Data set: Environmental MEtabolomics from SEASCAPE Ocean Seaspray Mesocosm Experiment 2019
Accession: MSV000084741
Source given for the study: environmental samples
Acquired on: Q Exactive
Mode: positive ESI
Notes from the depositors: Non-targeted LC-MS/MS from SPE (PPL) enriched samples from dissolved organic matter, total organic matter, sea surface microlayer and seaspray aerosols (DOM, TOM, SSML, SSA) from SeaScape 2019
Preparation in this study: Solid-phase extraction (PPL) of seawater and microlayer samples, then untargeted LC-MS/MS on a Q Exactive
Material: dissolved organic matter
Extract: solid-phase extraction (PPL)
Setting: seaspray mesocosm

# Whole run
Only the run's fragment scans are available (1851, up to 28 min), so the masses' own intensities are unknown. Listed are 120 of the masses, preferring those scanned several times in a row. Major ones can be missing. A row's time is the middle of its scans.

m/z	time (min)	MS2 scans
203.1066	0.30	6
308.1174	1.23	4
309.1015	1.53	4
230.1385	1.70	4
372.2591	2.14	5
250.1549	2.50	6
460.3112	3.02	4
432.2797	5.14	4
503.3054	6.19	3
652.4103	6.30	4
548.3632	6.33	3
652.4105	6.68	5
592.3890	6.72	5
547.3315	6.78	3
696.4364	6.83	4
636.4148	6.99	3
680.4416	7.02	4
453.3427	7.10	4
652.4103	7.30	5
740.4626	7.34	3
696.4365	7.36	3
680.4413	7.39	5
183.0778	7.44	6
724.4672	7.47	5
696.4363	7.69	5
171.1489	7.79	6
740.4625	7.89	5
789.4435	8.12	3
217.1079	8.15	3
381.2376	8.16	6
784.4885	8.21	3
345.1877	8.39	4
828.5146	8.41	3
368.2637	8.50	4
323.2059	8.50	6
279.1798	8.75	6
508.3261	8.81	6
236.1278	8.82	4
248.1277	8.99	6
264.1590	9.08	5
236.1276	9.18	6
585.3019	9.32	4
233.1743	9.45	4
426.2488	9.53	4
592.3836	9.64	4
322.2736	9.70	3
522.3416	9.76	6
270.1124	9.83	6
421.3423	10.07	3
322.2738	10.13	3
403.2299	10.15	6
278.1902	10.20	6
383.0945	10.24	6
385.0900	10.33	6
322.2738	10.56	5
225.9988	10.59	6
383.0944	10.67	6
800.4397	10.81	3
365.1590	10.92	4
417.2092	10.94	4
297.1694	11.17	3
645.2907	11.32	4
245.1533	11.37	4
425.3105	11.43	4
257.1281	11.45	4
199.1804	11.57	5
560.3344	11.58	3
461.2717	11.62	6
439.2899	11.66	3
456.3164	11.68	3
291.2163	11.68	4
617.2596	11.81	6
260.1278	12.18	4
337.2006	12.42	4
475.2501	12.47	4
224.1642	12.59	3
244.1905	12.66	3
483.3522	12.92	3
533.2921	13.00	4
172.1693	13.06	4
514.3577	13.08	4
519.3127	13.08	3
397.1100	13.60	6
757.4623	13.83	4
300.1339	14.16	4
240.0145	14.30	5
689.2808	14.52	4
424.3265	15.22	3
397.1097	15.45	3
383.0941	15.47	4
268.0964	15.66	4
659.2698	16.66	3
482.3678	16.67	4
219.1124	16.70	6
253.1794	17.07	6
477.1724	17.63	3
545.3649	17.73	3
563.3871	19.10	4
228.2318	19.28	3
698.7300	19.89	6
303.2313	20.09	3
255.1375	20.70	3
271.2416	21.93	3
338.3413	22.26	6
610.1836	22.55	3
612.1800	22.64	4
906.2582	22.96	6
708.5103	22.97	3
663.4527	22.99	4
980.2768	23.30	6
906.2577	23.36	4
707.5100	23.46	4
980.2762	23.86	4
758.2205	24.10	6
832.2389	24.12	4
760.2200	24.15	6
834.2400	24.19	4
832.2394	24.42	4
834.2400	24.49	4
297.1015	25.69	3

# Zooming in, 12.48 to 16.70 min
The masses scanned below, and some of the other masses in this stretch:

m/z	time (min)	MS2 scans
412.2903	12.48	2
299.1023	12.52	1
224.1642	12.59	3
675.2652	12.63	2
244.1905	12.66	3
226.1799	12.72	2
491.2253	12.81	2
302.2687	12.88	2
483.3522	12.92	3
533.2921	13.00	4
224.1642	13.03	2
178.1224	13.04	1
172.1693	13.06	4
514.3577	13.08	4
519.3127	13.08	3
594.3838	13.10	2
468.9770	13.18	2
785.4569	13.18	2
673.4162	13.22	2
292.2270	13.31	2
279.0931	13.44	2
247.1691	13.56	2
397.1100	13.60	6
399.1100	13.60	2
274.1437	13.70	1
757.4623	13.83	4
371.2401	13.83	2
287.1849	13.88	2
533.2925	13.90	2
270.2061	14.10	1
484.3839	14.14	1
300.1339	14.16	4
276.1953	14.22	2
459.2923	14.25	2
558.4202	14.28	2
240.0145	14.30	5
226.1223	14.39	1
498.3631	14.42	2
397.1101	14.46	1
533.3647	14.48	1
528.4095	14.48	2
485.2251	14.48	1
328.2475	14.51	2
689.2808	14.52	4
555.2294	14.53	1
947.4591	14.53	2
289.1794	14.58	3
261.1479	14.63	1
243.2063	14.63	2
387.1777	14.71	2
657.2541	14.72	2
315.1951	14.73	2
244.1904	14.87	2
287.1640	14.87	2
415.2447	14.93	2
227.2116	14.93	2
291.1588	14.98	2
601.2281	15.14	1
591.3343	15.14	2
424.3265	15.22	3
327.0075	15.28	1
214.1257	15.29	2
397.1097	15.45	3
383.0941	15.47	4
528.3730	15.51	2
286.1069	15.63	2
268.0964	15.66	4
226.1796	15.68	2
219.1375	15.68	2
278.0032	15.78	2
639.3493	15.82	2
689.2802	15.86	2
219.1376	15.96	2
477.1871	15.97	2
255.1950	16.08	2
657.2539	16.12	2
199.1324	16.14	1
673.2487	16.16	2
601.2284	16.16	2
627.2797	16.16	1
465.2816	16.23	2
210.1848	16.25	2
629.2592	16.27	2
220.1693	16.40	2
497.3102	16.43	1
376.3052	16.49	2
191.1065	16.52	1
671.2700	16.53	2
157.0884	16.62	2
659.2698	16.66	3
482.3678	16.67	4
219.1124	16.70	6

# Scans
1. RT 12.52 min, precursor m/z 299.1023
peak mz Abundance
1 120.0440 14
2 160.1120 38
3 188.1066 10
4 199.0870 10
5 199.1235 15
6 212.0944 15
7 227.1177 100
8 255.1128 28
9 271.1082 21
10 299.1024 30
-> Ion formula probably C16H15N2O4+. (p = 0.56).
Assigned peaks:
- 120.0440: C7H6NO+
- 199.0870: C12H11N2O+
- 199.1235: C13H15N2+ loss of C3O4
- 212.0944: C13H12N2O+•
- 227.1177: C14H15N2O+ loss of C2O3
- 255.1128: C15H15N2O2+ loss of CO2
- 299.1024: precursor

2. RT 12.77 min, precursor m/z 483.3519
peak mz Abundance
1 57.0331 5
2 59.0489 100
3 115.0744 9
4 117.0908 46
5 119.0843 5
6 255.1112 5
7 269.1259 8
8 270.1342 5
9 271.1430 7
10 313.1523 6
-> Likely PPG (8), CC(O)COC(C)COC(C)COC(C)COC(C)COC(C)COC(C)COC(C)CO (C24H50O9, [M+H]+). (p = 0.85). Class: Organooxygen compounds.
Assigned peaks:
- 57.0331: C3H5O+
- 59.0489: C3H7O+
- 115.0744: C6H11O2+
- 117.0908: C6H13O2+
- 119.0843: C9H11+
Possible structures for C24H50O9 [M+H]+ (probability):
- PPG (8), CC(O)COC(C)COC(C)COC(C)COC(C)COC(C)COC(C)COC(C)CO 85%
- something else 15%

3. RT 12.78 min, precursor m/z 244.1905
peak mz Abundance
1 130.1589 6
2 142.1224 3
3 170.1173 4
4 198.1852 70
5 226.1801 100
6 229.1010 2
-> Tentatively 5-(dibutylamino)-5-oxopentanoic acid, CCCCN(CCCC)C(=O)CCCC(=O)O (C13H25NO3, [M+H]+). (p = 0.52). Class: Fatty Acyls.
Assigned peaks:
- 130.1589: C8H20N+
- 170.1173: C9H16NO2+ loss of C4H10O
- 198.1852: C12H24NO+ loss of CH2O2
- 226.1801: C13H24NO2+ loss of H2O
Possible structures for C13H25NO3 [M+H]+ (probability):
- 5-(dibutylamino)-5-oxopentanoic acid, CCCCN(CCCC)C(=O)CCCC(=O)O 52%
- 5-[bis(2-methylpropyl)amino]-5-oxopentanoic acid, CC(C)CN(CC(C)C)C(=O)CCCC(=O)O 5%
- something else 43%

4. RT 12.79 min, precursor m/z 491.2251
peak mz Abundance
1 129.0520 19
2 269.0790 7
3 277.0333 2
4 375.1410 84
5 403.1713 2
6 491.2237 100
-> Ion formula probably C24H36NaO9+. (p = 0.89).
Assigned peaks:
- 129.0520: C4H10NaO3+
- 375.1410: C18H24NaO7+
- 491.2237: precursor

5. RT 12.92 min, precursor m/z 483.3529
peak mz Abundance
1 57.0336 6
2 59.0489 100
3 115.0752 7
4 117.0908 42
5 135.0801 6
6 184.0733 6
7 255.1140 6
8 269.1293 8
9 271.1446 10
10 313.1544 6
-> Likely PPG (8), CC(O)COC(C)COC(C)COC(C)COC(C)COC(C)COC(C)COC(C)CO (C24H50O9, [M+H]+). (p = 0.84). Class: Organooxygen compounds.
Assigned peaks:
- 57.0336: C3H5O+
- 59.0489: C3H7O+
- 115.0752: C6H11O2+
- 117.0908: C6H13O2+
- 135.0801: C9H11O+
Possible structures for C24H50O9 [M+H]+ (probability):
- PPG (8), CC(O)COC(C)COC(C)COC(C)COC(C)COC(C)COC(C)COC(C)CO 84%
- something else 16%

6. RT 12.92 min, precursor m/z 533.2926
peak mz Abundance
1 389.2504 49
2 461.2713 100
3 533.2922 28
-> Ion formula probably C24H46NaO11+. A better scan would help confirm this. (p = 0.73).
Assigned peaks:
- 389.2504: C18H38NaO7+
- 461.2713: C21H42NaO9+ loss of C3H4O2
- 533.2922: precursor

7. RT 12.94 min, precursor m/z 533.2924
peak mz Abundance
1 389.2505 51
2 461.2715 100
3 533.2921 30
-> Ion C24H46NaO11+, likely [M+Na]+ of C24H46O11; structure open. (p = 0.75).
Assigned peaks:
- 389.2505: C18H38NaO7+
- 461.2715: C21H42NaO9+ loss of C3H4O2
- 533.2921: precursor

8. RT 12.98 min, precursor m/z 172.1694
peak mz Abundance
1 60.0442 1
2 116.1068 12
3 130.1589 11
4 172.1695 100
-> Likely N,N-Dibutylacetamide, CCCCN(CCCC)C(C)=O (C10H21NO, [M+H]+). (p = 0.71).
Assigned peaks:
- 60.0442: C2H6NO+
- 116.1068: C6H14NO+ (piece *N(CCCC)C(C)=O)
- 130.1589: C8H20N+ loss of C2H2O
- 172.1695: precursor
Possible structures for C10H21NO [M+H]+ (probability):
- N,N-Dibutylacetamide, CCCCN(CCCC)C(C)=O 71%
- something else 29%

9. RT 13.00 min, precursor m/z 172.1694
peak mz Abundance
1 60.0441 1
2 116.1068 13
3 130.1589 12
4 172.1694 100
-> Likely N,N-Dibutylacetamide, CCCCN(CCCC)C(C)=O (C10H21NO, [M+H]+). (p = 0.71).
Assigned peaks:
- 60.0441: C2H6NO+
- 116.1068: C6H14NO+ (piece *N(CCCC)C(C)=O)
- 130.1589: C8H20N+ loss of C2H2O
- 172.1694: precursor
Possible structures for C10H21NO [M+H]+ (probability):
- N,N-Dibutylacetamide, CCCCN(CCCC)C(C)=O 71%
- something else 29%

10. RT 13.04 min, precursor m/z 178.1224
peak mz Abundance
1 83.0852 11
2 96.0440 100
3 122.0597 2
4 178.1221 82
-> Ion formula C11H16NO+; adduct and structure open. (p = 1.00).
Assigned peaks:
- 83.0852: C6H11+ loss of C5H5NO
- 96.0440: C5H6NO+ loss of C6H10
- 178.1221: precursor

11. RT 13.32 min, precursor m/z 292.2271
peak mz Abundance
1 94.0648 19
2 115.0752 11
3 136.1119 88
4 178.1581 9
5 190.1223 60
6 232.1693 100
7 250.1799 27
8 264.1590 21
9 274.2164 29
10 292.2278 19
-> Ion C18H30NO2+, likely [M+H]+ of C18H29NO2; structure open. (p = 0.99).
Assigned peaks:
- 94.0648: C6H8N+
- 115.0752: C6H11O2+
- 136.1119: C9H14N+
- 178.1581: C12H20N+
- 190.1223: C12H16NO+
- 232.1693: C15H22NO+ loss of C3H8O
- 250.1799: C15H24NO2+ loss of C3H6
- 274.2164: C18H28NO+ loss of H2O
- 292.2278: precursor
Possible structures for C18H29NO2 [M+H]+ (probability):
- CC(C)c1cccc(C(C)C)c1NC(=O)CCCCCO (in silico) 15%
- something else 85%

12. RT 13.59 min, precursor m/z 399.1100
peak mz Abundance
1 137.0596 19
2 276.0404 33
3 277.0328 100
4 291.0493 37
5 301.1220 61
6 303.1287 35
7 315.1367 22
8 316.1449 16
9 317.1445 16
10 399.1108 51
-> Low-mass fragments fit 137.0596 C8H9O2+. No confident formula. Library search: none.

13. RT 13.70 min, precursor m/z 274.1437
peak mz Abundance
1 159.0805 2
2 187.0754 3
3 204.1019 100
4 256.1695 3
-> Ion formula C16H20NO3+; adduct and structure open. (p = 0.99).
Assigned peaks:
- 204.1019: C12H14NO2+ loss of C4H6O

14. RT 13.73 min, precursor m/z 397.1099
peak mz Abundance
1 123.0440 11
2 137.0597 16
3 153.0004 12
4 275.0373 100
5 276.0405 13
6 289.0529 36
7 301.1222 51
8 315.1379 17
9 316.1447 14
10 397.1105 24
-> Ion formula C22H21O5S+; adduct and structure open. (p = 0.93).
Assigned peaks:
- 123.0440: C7H7O2+
- 137.0597: C8H9O2+
- 153.0004: C7H5O2S+
- 275.0373: C14H11O4S+
- 289.0529: C15H13O4S+
- 301.1222: C21H17O2+ loss of CH4O3S
- 315.1379: C22H19O2+ loss of H2O3S
- 316.1447: C22H20O2+•
- 397.1105: precursor

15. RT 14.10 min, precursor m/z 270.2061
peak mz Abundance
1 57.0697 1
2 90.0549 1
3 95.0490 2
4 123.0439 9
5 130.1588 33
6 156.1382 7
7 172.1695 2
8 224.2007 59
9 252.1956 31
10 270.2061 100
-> Ion C15H28NO3+, likely [M+H]+ of C15H27NO3; structure open. (p = 0.96).
Assigned peaks:
- 123.0439: C7H7O2+
- 130.1588: C8H20N+
- 156.1382: C9H18NO+
- 172.1695: C10H22NO+ loss of C5H6O2
- 224.2007: C14H26NO+ loss of CH2O2
- 252.1956: C15H26NO2+ loss of H2O
- 270.2061: precursor

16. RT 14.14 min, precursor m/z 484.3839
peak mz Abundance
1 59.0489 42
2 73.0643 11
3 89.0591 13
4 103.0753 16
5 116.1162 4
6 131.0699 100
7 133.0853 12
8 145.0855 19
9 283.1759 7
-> Ion C24H54NO8+, likely [M+NH4]+ of C24H50O8; structure open. A better scan would help confirm this. (p = 0.90).
Assigned peaks:
- 59.0489: C3H7O+
- 73.0643: C4H9O+
- 89.0591: C4H9O2+
- 103.0753: C5H11O2+
- 131.0699: C6H11O3+
- 133.0853: C6H13O3+
- 145.0855: C7H13O3+
Possible structures for C24H50O8 [M+NH4]+ (probability):
- OCCCCCCCCCCCCOCCOCCOCCOCCOCCOCCO 24%
- CCCCCCCCCCC(O)COCCOCCOCCOCCOCCOCCO 6%
- something else 70%

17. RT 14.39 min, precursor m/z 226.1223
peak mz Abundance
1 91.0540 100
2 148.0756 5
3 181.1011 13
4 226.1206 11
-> Ion formula C15H16NO+; adduct and structure open. (p = 1.00).
Assigned peaks:
- 91.0540: C7H7+
- 148.0756: C9H10NO+ loss of C6H6
- 181.1011: C14H13+ loss of CH3NO
- 226.1206: precursor

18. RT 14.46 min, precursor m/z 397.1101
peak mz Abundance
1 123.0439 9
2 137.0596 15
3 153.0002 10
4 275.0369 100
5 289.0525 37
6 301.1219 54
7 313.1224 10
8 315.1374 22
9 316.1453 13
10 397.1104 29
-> Ion C22H21O5S+, likely [M+H]+ of C22H20O5S; structure open. (p = 0.87).
Assigned peaks:
- 123.0439: C7H7O2+
- 137.0596: C8H9O2+
- 153.0002: C7H5O2S+
- 275.0369: C14H11O4S+
- 289.0525: C15H13O4S+
- 301.1219: C21H17O2+ loss of CH4O3S
- 313.1224: C22H17O2+
- 315.1374: C22H19O2+ loss of H2O3S
- 316.1453: C22H20O2+•
- 397.1104: precursor

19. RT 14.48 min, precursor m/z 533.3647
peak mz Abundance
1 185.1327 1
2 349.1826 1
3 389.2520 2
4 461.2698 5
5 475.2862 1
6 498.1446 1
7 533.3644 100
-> Ion C26H54NaO9+, likely [M+Na]+ of C26H54O9; structure open. This ion alone may not settle the call. (p = 0.92).
Assigned peaks:
- 185.1327: C14H17+
- 349.1826: C14H30NaO8+
- 461.2698: C21H42NaO9+ loss of C5H12
- 475.2862: C22H44NaO9+ loss of C4H10
- 533.3644: precursor

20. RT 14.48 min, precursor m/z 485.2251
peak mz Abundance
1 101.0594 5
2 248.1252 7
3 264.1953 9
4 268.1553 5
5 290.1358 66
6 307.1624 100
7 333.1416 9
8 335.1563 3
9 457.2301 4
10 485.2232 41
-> Candidate ion formulas, none certain: C24H34N2NaO7+ 0.54. The first would be C24H34N2O7 as [M+Na]+. If C24H34N2NaO7+: assigned product ions: 457.2301 C23H34N2NaO6+, 333.1416 C15H22N2NaO5+, 307.1624 C14H24N2NaO4+, 290.1358 C14H21NNaO4+, 264.1953 C16H26NO2+, 248.1252 C12H19NNaO3+, 101.0594 C5H9O2+. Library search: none.

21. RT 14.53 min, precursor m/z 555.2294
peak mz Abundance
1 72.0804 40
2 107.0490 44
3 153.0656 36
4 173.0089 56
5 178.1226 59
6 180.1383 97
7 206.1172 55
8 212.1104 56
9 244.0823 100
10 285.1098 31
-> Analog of Romidepsin (CC=C1NC(=O)C2CSSCCC=CC(CC(=O)NC(C(C)C)C(=O)N2)OC(=O)C(C(C)C)NC1=O); mass difference +14.0157, +CH2. Formula C25H38N4O6S2, [M+H]+. The link is tentative.
Assigned peaks:
- 72.0804: C4H10N+
- 107.0490: C7H7O+
- 153.0656: C7H9N2O2+
- 173.0089: C7H9OS2+
- 178.1226: C11H16NO+
- 180.1383: C11H18NO+
- 206.1172: C12H16NO2+
- 212.1104: C11H18NOS+
- 244.0823: C11H18NOS2+
- 285.1098: C15H15N3O3+•

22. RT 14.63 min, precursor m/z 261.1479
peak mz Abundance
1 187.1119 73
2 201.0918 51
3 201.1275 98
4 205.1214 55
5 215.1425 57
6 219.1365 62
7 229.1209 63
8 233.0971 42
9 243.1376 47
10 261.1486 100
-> Ion formula C16H21O3+; adduct and structure open. (p = 0.99).
Assigned peaks:
- 187.1119: C13H15O+ loss of C3H6O2
- 201.1275: C14H17O+ loss of C2H4O2
- 205.1214: C13H17O2+ loss of C3H4O
- 215.1425: C15H19O+ loss of CH2O2
- 219.1365: C14H19O2+ loss of C2H2O
- 229.1209: C15H17O2+ loss of CH4O
- 243.1376: C16H19O2+ loss of H2O
- 261.1486: precursor

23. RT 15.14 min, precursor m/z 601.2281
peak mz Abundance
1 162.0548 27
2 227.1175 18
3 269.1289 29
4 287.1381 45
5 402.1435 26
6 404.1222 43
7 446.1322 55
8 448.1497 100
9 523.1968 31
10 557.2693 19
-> Ion formula probably C32H33N4O8+. (p = 0.51).
Assigned peaks:
- 162.0548: C9H8NO2+
- 227.1175: C14H15N2O+
- 287.1381: C16H19N2O3+
- 402.1435: C23H20N3O4+
- 404.1222: C22H18N3O5+
- 448.1497: C24H22N3O6+
- 523.1968: C30H27N4O5+ loss of C2H6O3

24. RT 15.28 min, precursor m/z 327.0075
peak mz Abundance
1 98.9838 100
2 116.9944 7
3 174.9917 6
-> Ion formula C9H19Cl3O4P+; adduct and structure open. (p = 0.98). Class: Organic phosphoric acids and derivatives.
Possible structures for C9H18Cl3O4P [M+H]+ (probability):
- Tris(1-chloro-2-propyl)phosphate, CC(CCl)OP(=O)(OC(C)CCl)OC(C)CCl 28%
- bis(1-chloropropan-2-yl) 2-chloropropyl phosphate, CC(Cl)COP(=O)(OC(C)CCl)OC(C)CCl 5%
- Tris(2-chloropropyl) phosphate, CC(Cl)COP(=O)(OCC(C)Cl)OCC(C)Cl 4%
- something else 63%

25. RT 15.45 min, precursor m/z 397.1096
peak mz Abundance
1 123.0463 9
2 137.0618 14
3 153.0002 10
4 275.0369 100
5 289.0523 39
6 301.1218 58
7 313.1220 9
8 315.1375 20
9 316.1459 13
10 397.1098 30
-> Ion formula C22H21O5S+; adduct and structure open. (p = 0.93).
Assigned peaks:
- 123.0463: C4H11O2S+
- 153.0002: C7H5O2S+
- 275.0369: C14H11O4S+
- 289.0523: C15H13O4S+
- 301.1218: C21H17O2+ loss of CH4O3S
- 313.1220: C22H17O2+
- 315.1375: C22H19O2+ loss of H2O3S
- 316.1459: C22H20O2+•
- 397.1098: precursor

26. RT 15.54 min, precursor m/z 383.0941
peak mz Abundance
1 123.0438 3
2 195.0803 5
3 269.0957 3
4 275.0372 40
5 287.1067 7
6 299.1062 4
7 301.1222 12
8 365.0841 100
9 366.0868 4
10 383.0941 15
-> Ion C21H19O5S+, likely [M+H]+ of C21H18O5S; structure open. (p = 0.93).
Assigned peaks:
- 195.0803: C14H11O+
- 275.0372: C14H11O4S+
- 287.1067: C20H15O2+ loss of CH4O3S
- 301.1222: C21H17O2+ loss of H2O3S
- 365.0841: C21H17O4S+ loss of H2O
- 383.0941: precursor
Possible structures for C21H18O5S [M+H]+ (probability):
- CC1=CC(=O)C=CC1=C(c1ccc(O)cc1C)c1ccccc1S(=O)(=O)O 13%
- CC1=CC(=C(c2ccc(O)c(C)c2)c2ccccc2S(=O)(=O)O)C=CC1=O 12%
- cresol red, Cc1cc(C2(c3ccc(O)c(C)c3)OS(=O)(=O)c3ccccc32)ccc1O 5%
- something else 70%

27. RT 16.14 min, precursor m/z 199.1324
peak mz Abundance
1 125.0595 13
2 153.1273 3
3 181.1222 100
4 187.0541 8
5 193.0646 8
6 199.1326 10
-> Ion formula C11H19O3+; adduct and structure open. (p = 1.00).
Assigned peaks:
- 125.0595: C7H9O2+ loss of C4H10O
- 181.1222: C11H17O2+ loss of H2O
- 199.1326: precursor

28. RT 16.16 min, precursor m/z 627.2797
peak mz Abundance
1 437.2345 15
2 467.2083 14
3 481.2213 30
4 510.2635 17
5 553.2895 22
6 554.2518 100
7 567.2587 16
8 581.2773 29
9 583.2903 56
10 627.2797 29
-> Ion C35H39N4O7+, likely [M+H]+ of C35H38N4O7; structure open. (p = 0.75).
Assigned peaks:
- 437.2345: C30H31NO2+•
- 467.2083: C30H29NO4+•
- 510.2635: C33H36NO4+
- 554.2518: C34H36NO6+ loss of CH3N3O
- 567.2587: C33H35N4O5+ loss of C2H4O2
- 583.2903: C34H39N4O5+ loss of CO2
- 627.2797: precursor

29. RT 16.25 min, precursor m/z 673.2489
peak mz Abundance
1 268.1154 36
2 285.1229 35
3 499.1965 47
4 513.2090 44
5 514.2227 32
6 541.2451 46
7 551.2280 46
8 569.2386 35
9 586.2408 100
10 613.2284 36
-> Ion C35H37N4O10+, likely [M+H]+ of C35H36N4O10; structure open. (p = 0.80).
Assigned peaks:
- 285.1229: C16H17N2O3+
- 513.2090: C26H31N3O8+•
- 514.2227: C31H32NO6+
- 541.2451: C33H35NO6+•
- 551.2280: C32H31N4O5+
- 569.2386: C32H33N4O6+
- 613.2284: C33H33N4O8+ loss of C2H4O2

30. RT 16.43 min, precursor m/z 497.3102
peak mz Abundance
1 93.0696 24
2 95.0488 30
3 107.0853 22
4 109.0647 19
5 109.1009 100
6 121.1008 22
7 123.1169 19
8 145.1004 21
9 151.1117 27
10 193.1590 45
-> Ion C27H45O8+, likely [M+H]+ of C27H44O8; structure open. (p = 0.82).
Assigned peaks:
- 93.0696: C7H9+
- 95.0488: C6H7O+
- 107.0853: C8H11+
- 109.0647: C7H9O+
- 109.1009: C8H13+
- 121.1008: C9H13+
- 123.1169: C9H15+
- 145.1004: C11H13+
- 151.1117: C10H15O+
- 193.1590: C13H21O+

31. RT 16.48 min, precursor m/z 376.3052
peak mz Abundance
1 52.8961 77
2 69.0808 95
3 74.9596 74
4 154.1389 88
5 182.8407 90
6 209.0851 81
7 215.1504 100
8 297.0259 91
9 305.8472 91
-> Ion formula C20H42NO5+; adduct and structure open. A better scan would help confirm this.

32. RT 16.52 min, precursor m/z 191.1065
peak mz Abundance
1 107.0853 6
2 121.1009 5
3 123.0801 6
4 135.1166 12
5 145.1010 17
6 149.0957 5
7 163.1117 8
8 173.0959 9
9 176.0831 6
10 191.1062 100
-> Ion C12H15O2+, likely [M+H]+ of C12H14O2; structure open. (p = 0.81).
Assigned peaks:
- 107.0853: C8H11+ loss of C4H4O2
- 121.1009: C9H13+ loss of C3H2O2
- 123.0801: C8H11O+ loss of C4H4O
- 135.1166: C10H15+ loss of C2O2
- 145.1010: C11H13+ loss of CH2O2
- 149.0957: C10H13O+ loss of C2H2O
- 163.1117: C11H15O+ loss of CO
- 173.0959: C12H13O+ loss of H2O
- 176.0831: C11H12O2+•
- 191.1062: precursor

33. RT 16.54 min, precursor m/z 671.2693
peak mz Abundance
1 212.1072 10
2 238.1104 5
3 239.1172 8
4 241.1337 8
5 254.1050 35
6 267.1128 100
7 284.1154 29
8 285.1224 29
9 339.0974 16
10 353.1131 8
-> Ion formula probably C36H39N4O9+. (p = 0.58).
Assigned peaks:
- 212.1072: C14H14NO+
- 239.1172: C15H15N2O+
- 241.1337: C15H17N2O+
- 254.1050: C15H14N2O2+•
- 267.1128: C16H15N2O2+
- 284.1154: C16H16N2O3+•
- 285.1224: C16H17N2O3+
- 339.0974: C18H15N2O5+
- 353.1131: C19H17N2O5+

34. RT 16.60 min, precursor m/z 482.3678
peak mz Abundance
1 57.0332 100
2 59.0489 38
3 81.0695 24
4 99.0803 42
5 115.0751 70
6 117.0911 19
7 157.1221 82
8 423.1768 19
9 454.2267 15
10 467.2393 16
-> Ion C24H52NO8+, likely [M+NH4]+ of C24H48O8; structure open. (p = 0.86). Class: Organooxygen compounds.
Assigned peaks:
- 57.0332: C3H5O+
- 59.0489: C3H7O+
- 81.0695: C6H9+
- 99.0803: C6H11O+
- 115.0751: C6H11O2+
- 117.0911: C6H13O2+
- 157.1221: C9H17O2+
Possible structures for C24H48O8 [M+NH4]+ (probability):
- C=CCOCC(C)OCC(C)OCC(C)OCC(C)OCC(C)OCC(C)OCC(C)O (in silico) 22%
- something else 78%

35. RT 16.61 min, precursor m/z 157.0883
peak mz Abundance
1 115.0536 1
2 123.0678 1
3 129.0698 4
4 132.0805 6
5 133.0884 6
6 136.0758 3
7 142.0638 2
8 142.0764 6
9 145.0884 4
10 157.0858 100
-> Low-mass fragments fit 129.0698 C10H9+, 115.0536 C9H7+. No confident formula. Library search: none.

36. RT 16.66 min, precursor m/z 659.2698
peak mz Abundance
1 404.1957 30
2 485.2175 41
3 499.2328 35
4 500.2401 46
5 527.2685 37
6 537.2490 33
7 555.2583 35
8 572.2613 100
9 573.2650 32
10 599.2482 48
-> Ion C35H39N4O9+, likely [M+H]+ of C35H38N4O9; structure open. (p = 0.76).
Assigned peaks:
- 404.1957: C24H26N3O3+
- 485.2175: C28H29N4O4+
- 537.2490: C32H33N4O4+
- 599.2482: C33H35N4O7+ loss of C2H4O2

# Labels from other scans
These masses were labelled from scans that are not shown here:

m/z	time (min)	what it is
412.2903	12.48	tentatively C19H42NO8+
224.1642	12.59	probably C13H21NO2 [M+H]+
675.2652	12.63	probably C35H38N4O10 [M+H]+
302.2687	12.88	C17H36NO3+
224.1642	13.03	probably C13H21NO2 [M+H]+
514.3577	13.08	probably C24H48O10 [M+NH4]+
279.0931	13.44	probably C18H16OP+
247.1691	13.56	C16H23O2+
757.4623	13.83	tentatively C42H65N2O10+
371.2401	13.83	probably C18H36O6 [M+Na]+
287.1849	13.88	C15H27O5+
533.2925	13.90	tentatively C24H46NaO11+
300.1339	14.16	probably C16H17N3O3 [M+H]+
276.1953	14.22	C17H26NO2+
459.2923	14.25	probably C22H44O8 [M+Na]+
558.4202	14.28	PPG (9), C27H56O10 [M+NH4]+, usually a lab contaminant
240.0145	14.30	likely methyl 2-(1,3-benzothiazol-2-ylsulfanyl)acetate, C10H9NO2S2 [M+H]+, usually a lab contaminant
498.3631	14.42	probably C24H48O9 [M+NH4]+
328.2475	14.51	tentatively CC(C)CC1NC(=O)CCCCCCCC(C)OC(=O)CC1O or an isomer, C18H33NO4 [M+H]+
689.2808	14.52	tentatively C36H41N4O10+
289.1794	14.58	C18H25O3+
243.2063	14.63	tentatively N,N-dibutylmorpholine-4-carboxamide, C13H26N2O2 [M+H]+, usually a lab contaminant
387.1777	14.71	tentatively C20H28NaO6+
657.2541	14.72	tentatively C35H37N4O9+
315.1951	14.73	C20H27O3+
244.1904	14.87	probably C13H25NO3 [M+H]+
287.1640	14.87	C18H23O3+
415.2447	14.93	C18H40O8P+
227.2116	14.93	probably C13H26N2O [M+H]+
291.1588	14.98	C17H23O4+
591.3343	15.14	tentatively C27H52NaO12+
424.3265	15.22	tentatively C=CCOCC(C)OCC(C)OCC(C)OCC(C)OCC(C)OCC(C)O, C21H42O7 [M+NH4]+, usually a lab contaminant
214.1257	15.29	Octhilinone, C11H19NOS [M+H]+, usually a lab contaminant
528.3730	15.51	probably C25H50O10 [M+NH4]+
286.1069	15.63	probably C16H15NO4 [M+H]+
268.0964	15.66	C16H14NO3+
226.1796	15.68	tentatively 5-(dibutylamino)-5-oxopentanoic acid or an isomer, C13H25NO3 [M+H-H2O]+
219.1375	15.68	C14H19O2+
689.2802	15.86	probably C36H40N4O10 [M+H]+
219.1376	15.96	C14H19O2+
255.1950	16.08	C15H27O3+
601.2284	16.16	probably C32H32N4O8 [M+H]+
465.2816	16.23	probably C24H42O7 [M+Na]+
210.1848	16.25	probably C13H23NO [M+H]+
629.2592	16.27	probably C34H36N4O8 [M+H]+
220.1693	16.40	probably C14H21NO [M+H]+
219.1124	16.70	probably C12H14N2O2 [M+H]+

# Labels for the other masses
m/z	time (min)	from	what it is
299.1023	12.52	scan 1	tentatively C16H15N2O4+
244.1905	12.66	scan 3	tentatively 5-(dibutylamino)-5-oxopentanoic acid, C13H25NO3 [M+H]+
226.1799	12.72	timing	probably [M+H-H2O]+ of the molecule that gives 244.1905 (tentatively 5-(dibutylamino)-5-oxopentanoic acid)
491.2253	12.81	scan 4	tentatively C24H36NaO9+
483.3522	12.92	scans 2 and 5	likely PPG (8), C24H50O9 [M+H]+, usually a lab contaminant
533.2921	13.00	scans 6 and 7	probably C24H46O11 [M+Na]+
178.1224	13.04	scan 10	C11H16NO+
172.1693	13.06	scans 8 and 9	likely N,N-Dibutylacetamide, C10H21NO [M+H]+, usually a lab contaminant
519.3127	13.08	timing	probably [M+Na]+ of the molecule that gives 514.3577 (C24H48O10)
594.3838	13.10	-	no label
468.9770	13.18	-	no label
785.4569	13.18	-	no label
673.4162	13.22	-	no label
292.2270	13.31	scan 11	probably C18H29NO2 [M+H]+
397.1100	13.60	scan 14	C22H21O5S+
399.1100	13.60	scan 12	no label
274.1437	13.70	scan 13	C16H20NO3+
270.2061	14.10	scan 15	probably C15H27NO3 [M+H]+
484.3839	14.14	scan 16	probably C24H50O8 [M+NH4]+
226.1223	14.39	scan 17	C15H16NO+
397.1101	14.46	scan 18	probably C22H20O5S [M+H]+
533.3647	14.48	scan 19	probably C26H54O9 [M+Na]+
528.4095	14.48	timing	probably [M+NH4]+ of the molecule that gives 533.3647 (C26H54O9)
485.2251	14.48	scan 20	no label
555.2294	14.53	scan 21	probably C25H38N4O6S2 [M+H]+
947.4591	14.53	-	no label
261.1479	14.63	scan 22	C16H21O3+
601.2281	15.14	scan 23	tentatively C32H33N4O8+
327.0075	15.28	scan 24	C9H19Cl3O4P+
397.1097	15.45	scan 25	C22H21O5S+
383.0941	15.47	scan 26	probably C21H18O5S [M+H]+
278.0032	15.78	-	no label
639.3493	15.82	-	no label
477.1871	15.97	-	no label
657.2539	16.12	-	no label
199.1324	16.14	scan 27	C11H19O3+
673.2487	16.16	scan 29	probably C35H36N4O10 [M+H]+
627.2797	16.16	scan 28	probably C35H38N4O7 [M+H]+
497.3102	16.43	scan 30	probably C27H44O8 [M+H]+
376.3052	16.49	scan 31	probably C20H42NO5+
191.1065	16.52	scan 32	probably C12H14O2 [M+H]+
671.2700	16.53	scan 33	tentatively C36H39N4O9+
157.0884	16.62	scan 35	no label
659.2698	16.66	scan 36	probably C35H38N4O9 [M+H]+
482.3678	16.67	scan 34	probably C24H48O8 [M+NH4]+

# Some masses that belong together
- At 12.66 min, 2 masses probably come from one molecule, tentatively 5-(dibutylamino)-5-oxopentanoic acid (C13H25NO3): 244.1905 [M+H]+ and 226.1799 [M+H-H2O]+.
- At 13.08 min, 2 masses probably come from one molecule, C24H48O10: 514.3577 [M+NH4]+ and 519.3127 [M+Na]+.
- At 14.48 min, 2 masses probably come from one molecule, C26H54O9: 533.3647 [M+Na]+ and 528.4095 [M+NH4]+.